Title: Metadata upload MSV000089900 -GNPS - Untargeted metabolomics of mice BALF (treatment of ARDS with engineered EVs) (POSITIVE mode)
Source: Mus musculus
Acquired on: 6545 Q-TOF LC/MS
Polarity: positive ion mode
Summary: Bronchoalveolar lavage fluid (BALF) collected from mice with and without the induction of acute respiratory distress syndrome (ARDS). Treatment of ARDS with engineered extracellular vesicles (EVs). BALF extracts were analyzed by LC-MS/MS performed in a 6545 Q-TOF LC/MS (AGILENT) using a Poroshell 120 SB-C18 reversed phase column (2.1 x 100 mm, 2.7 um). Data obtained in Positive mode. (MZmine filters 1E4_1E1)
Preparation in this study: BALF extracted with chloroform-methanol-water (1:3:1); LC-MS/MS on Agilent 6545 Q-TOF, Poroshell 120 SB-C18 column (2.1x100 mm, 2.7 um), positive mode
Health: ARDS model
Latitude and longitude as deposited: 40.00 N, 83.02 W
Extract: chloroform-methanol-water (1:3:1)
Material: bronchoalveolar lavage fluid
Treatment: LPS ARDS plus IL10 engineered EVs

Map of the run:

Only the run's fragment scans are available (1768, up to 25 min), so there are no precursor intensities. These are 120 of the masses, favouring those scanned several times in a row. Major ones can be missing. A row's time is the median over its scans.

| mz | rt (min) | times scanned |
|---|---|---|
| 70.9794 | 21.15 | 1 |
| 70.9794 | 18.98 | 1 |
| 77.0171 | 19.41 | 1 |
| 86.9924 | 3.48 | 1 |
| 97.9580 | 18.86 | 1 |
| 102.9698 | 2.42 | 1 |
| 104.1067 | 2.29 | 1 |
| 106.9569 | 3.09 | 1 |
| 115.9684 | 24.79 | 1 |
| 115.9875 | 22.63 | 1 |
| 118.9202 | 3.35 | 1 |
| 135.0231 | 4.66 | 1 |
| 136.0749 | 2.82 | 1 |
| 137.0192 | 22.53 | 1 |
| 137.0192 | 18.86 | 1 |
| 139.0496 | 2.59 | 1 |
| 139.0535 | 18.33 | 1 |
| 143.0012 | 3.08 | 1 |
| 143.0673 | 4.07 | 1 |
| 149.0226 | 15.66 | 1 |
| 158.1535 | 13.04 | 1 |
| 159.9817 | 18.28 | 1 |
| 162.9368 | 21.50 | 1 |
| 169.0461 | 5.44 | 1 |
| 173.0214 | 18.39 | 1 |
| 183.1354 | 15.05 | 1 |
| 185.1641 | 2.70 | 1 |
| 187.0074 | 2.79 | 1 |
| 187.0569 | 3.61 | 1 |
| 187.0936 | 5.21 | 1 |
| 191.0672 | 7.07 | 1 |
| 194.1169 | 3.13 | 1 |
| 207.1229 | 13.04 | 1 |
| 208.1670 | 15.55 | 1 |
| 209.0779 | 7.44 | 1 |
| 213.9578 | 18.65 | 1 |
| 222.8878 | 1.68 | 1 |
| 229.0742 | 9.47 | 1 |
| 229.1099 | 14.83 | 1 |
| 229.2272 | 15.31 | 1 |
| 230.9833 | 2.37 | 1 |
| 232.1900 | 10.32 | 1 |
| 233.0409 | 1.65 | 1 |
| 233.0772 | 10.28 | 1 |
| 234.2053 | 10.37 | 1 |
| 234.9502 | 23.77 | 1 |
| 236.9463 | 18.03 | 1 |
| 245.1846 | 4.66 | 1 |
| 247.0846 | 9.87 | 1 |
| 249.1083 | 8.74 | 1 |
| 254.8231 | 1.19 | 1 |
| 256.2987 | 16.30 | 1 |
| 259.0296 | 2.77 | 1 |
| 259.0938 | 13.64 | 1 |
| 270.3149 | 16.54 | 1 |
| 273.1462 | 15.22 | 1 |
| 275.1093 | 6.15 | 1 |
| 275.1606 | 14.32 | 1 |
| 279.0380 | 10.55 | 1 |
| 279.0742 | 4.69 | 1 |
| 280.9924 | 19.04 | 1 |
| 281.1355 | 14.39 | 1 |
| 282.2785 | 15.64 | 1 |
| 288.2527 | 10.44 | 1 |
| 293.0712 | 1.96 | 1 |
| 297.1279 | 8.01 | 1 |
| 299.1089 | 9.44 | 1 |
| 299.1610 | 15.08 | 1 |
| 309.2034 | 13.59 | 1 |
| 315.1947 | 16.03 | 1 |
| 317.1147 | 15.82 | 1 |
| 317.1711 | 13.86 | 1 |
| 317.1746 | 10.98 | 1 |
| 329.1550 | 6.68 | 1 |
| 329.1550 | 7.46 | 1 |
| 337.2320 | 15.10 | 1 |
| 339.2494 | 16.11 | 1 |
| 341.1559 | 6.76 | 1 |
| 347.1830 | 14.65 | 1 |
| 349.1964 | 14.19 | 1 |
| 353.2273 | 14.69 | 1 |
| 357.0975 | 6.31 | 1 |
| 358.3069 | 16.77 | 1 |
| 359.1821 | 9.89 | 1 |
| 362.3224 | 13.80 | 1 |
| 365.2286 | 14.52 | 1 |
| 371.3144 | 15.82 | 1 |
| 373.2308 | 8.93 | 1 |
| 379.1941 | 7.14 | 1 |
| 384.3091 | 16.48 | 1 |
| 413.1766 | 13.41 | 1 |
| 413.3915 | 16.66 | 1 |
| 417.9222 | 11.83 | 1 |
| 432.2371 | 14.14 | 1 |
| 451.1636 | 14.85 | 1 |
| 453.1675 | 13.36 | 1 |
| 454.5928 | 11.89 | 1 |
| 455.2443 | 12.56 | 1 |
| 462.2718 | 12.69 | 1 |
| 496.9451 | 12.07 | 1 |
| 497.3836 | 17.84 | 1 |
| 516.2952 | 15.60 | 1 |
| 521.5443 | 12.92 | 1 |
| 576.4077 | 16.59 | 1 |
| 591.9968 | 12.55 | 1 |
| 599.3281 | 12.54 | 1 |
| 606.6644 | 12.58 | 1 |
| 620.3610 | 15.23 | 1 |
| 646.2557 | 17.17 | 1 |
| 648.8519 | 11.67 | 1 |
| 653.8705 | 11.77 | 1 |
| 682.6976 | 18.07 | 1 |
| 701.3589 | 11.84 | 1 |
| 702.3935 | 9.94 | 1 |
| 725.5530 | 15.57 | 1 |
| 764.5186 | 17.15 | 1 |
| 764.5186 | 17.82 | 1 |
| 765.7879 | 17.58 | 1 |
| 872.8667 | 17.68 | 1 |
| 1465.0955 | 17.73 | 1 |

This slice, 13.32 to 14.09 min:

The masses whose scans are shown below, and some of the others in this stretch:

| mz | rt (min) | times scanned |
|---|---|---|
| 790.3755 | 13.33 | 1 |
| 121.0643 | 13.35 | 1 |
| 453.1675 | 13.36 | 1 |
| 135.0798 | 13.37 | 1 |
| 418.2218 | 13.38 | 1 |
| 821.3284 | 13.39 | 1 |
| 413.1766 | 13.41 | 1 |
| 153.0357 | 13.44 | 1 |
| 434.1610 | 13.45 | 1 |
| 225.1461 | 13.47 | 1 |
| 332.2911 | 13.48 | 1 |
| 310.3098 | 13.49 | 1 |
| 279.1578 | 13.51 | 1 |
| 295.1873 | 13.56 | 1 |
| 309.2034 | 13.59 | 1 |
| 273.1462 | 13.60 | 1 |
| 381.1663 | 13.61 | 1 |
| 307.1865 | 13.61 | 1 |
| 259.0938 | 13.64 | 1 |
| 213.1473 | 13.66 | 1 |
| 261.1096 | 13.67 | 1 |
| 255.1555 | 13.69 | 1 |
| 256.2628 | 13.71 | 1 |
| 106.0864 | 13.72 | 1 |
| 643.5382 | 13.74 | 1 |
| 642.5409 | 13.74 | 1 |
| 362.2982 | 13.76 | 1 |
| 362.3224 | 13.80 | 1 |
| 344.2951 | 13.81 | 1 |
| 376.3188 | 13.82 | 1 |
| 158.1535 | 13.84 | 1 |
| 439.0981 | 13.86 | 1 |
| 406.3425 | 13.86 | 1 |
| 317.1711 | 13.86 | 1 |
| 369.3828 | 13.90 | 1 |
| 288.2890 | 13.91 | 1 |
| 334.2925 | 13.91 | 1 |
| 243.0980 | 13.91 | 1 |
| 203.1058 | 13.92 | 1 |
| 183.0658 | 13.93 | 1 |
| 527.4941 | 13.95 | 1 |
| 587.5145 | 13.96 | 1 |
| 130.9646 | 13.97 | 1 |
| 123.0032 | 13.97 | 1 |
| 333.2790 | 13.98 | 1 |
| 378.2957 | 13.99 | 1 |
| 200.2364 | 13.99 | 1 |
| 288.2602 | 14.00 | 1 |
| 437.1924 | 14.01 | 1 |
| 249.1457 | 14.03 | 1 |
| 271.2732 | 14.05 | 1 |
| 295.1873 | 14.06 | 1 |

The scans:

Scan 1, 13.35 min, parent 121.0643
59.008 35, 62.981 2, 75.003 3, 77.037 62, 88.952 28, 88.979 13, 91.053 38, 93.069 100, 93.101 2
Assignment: Ion formula C8H9O+; adduct and structure open. Confidence 1.00.
Annotated peaks: 93.069 C7H9+ loss of CO | 91.053 C7H7+ loss of CH2O | 77.037 C6H5+ loss of C2H4O

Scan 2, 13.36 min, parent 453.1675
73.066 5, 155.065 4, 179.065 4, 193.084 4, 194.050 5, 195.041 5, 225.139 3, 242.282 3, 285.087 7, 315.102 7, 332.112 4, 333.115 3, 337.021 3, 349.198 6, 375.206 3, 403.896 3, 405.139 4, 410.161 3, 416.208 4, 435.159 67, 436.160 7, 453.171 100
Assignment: Tentative composition C24H30KO6+. Another ion of the same compound would help confirm this. Confidence 0.52.
Annotated peaks: 435.159 C24H28KO5+ loss of H2O | 349.198 C20H29O5+ loss of C4HKO | 285.087 C15H18KO3+ loss of C9H12O3 | 193.084 C11H13O3+ | 73.066 C4H9O+

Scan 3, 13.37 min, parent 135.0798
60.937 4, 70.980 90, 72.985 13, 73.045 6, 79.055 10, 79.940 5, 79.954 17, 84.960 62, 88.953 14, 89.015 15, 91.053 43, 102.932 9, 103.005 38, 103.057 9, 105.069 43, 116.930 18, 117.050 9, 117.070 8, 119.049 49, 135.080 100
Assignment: C9H11O+; most likely C9H10O as [M+H]+. No structure assigned. Much of the strong signal is not assigned to this ion.

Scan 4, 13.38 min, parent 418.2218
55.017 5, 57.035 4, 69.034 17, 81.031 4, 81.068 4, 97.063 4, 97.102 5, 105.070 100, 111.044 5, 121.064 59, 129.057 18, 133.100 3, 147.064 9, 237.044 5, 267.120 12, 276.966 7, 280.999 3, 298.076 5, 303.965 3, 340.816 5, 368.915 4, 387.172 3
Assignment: Tentative composition C23H32NO6+. A better scan would help confirm this. Confidence 0.78.
Annotated peaks: 267.120 C14H19O5+ loss of C9H13NO | 147.064 C6H11O4+ | 121.064 C8H9O+ | 111.044 C6H7O2+ | 105.070 C8H9+ | 97.102 C7H13+ | 97.063 C6H9O+ | 81.068 C6H9+ | 69.034 C4H5O+ | 55.017 C3H3O+

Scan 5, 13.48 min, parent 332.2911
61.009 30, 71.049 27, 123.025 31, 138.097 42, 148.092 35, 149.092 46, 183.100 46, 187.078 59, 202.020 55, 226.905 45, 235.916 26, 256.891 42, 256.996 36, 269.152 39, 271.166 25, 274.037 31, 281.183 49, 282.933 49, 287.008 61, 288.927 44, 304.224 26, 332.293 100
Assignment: Tentative composition C20H39NNaO+. Another ion of the same compound would help confirm this. Much of the strong signal is not assigned to this ion.

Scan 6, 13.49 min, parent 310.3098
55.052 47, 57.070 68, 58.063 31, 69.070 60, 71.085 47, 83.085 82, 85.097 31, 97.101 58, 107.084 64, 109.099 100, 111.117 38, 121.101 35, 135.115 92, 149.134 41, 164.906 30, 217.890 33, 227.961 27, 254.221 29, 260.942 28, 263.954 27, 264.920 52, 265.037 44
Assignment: Tentatively the lipid FA 20:1 amide (C20H39NO, [M+H]+). Confidence 0.58.
Annotated peaks: 135.115 C10H15+ | 121.101 C9H13+ | 111.117 C8H15+ loss of C12H25NO | 109.099 C8H13+ | 107.084 C8H11+ | 97.101 C7H13+ | 83.085 C6H11+ | 71.085 C5H11+ | 69.070 C5H9+ | 58.063 C3H8N+ | 57.070 C4H9+ | 55.052 C4H7+

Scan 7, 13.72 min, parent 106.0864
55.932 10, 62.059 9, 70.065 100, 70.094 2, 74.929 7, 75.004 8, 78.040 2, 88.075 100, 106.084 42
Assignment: C4H11NO2, seen as [M+H]+; assigned to Diethanolamine, OCCNCCO. Confidence 0.94.
Annotated peaks: 106.084 C4H12NO2+ (precursor) | 88.075 C4H10NO+ loss of H2O | 70.065 C4H8N+ loss of 2 H2O | 62.059 C2H8NO+ loss of C2H4O
Structure candidates for C4H11NO2 [M+H]+, most likely first: Diethanolamine, OCCNCCO, p=94% | something else, p=6%

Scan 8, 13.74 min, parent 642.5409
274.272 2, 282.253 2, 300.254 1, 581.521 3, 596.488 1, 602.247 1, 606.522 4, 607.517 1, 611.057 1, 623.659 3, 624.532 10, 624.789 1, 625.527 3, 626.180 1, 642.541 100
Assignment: Formula candidates: C36H72N3O6+ 0.14.

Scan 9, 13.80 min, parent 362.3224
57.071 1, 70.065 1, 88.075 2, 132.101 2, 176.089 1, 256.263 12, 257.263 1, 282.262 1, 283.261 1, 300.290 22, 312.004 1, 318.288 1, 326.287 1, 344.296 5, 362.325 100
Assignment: Tentative composition C20H44NO4+. Confidence 0.73.
Annotated peaks: 362.325 C20H44NO4+ (precursor) | 300.290 C18H38NO2+ loss of C2H6O2 | 256.263 C16H34NO+ loss of C4H10O3 | 132.101 C6H14NO2+ | 88.075 C4H10NO+ | 70.065 C4H8N+

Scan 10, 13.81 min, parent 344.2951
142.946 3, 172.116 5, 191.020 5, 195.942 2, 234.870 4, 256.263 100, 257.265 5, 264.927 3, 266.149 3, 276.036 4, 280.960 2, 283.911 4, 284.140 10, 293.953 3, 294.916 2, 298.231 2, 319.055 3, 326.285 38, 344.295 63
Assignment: Ion formula C23H38NO+; adduct and structure open. Another ion of the same compound would help confirm this. Confidence 0.91.
Annotated peaks: 344.295 C23H38NO+ (precursor) | 326.285 C23H36N+ loss of H2O | 256.263 C16H34NO+ loss of C7H4

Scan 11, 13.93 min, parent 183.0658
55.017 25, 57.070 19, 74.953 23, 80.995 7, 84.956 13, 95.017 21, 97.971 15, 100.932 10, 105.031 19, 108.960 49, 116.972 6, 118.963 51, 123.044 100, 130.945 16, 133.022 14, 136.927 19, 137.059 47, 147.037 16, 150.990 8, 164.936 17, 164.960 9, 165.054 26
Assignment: Precursor loses H2O to 165.054, CH2O2 to 137.059, C2H4O2 to 123.044.

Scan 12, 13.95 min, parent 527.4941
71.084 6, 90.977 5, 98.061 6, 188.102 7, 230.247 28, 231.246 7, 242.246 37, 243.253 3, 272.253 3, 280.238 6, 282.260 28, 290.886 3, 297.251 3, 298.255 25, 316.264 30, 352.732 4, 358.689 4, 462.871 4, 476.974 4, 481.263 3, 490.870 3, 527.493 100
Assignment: Not annotated.

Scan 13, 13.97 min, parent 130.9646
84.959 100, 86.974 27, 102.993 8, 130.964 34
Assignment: Reads as inorganic or metal-containing ion. A better scan would help confirm this. Confidence 0.76.

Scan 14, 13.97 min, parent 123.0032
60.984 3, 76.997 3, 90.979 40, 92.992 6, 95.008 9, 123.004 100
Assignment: Reads as inorganic or metal-containing ion. A better scan would help confirm this. Confidence 0.74.

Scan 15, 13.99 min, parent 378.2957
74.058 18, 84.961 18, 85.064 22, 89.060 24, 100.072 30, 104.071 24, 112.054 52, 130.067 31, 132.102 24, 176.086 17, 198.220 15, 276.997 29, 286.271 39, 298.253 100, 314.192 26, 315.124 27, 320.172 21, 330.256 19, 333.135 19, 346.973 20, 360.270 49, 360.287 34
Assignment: Unassigned.

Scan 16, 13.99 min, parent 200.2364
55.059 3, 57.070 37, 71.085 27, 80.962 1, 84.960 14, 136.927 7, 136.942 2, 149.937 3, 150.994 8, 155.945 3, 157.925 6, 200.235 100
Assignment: Ion formula C13H30N+; adduct and structure open. A better scan would help confirm this. Confidence 0.95.
Annotated peaks: 200.235 C13H30N+ (precursor) | 71.085 C5H11+ loss of C8H19N | 57.070 C4H9+ loss of C9H21N

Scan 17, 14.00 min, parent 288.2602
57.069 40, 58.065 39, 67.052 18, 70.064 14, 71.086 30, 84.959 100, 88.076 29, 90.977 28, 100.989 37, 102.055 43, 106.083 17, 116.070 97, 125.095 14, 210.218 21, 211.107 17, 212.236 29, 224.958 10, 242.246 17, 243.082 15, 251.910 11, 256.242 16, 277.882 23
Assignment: No annotation.

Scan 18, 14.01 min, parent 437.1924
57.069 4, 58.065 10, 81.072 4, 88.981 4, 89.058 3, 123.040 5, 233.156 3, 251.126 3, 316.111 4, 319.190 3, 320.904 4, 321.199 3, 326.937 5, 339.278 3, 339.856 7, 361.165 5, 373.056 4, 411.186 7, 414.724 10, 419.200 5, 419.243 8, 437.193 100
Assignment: No annotation.

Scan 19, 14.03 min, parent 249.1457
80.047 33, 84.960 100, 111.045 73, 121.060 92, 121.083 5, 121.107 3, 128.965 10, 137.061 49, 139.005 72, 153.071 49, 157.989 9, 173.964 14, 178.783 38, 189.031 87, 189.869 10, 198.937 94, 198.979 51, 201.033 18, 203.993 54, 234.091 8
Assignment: Ion formula C13H22NaO3+; adduct and structure open. Another ion of the same compound would help confirm this. Much of the strong signal is not assigned to this ion.

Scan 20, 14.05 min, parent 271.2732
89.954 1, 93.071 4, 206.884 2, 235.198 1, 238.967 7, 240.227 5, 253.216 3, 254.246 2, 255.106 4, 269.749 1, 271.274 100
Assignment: Precursor loses NH3 to 254.246.

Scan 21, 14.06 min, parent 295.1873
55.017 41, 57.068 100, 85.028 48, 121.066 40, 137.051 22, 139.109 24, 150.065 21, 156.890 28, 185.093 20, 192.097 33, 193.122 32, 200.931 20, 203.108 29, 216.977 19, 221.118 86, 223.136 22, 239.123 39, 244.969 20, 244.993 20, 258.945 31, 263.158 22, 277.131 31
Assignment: Ion formula C17H27O4+; adduct and structure open. A better scan would help confirm this.

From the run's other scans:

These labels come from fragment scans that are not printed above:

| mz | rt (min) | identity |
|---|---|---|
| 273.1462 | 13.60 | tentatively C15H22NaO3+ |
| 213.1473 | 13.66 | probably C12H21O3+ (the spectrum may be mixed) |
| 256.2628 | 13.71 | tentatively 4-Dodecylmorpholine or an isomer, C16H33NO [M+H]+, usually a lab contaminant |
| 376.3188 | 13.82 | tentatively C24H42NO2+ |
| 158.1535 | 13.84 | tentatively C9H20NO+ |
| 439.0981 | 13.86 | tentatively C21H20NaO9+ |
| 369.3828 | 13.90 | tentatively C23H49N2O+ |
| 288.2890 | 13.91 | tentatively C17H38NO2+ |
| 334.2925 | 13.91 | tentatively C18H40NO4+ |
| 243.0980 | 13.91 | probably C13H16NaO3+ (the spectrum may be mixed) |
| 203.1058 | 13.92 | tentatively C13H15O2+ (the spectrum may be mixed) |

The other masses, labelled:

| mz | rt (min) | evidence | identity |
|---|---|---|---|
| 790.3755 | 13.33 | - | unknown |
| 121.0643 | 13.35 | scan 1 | C8H9O+ |
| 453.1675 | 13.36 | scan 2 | tentatively C24H30KO6+ |
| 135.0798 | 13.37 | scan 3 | probably C9H10O [M+H]+ (the spectrum may be mixed) |
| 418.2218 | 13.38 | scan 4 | tentatively C23H32NO6+ |
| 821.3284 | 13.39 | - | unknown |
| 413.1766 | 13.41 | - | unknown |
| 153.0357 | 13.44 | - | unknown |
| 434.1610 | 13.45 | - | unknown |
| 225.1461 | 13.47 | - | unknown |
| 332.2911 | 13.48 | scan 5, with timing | probably [M+Na]+ of the molecule that gives 310.3098 (tentatively FA 20:1 amide) |
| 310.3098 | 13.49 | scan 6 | tentatively FA 20:1 amide, C20H39NO [M+H]+ |
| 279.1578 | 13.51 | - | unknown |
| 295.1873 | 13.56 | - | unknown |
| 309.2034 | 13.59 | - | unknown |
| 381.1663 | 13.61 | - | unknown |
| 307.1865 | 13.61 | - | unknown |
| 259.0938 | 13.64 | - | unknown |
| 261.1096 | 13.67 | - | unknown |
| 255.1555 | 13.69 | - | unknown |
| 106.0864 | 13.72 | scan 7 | Diethanolamine, C4H11NO2 [M+H]+, usually a lab contaminant |
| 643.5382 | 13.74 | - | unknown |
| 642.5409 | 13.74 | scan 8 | unknown |
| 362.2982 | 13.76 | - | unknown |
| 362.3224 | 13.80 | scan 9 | tentatively C20H44NO4+ |
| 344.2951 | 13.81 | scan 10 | probably C23H38NO+ |
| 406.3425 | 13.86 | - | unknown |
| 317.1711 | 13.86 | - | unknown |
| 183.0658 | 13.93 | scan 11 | unknown |
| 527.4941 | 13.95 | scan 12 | unknown |
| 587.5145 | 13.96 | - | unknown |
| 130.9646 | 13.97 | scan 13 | probably an inorganic or metal-containing ion |
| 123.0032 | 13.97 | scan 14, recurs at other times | probably an inorganic or metal-containing ion (perhaps background, or a peak's tail) |
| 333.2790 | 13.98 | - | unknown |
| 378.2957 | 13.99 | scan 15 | unknown |
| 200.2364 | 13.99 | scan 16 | probably C13H30N+ |
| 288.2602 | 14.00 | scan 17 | unknown |
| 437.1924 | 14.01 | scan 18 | unknown |
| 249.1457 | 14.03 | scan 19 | probably C13H22NaO3+ (the spectrum may be mixed) |
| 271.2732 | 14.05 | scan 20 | unknown |
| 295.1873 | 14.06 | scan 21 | probably C17H27O4+ |

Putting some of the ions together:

- At 13.49 min, 2 masses probably come from one molecule, tentatively FA 20:1 amide (C20H39NO): 310.3098 [M+H]+ and 332.2911 [M+Na]+.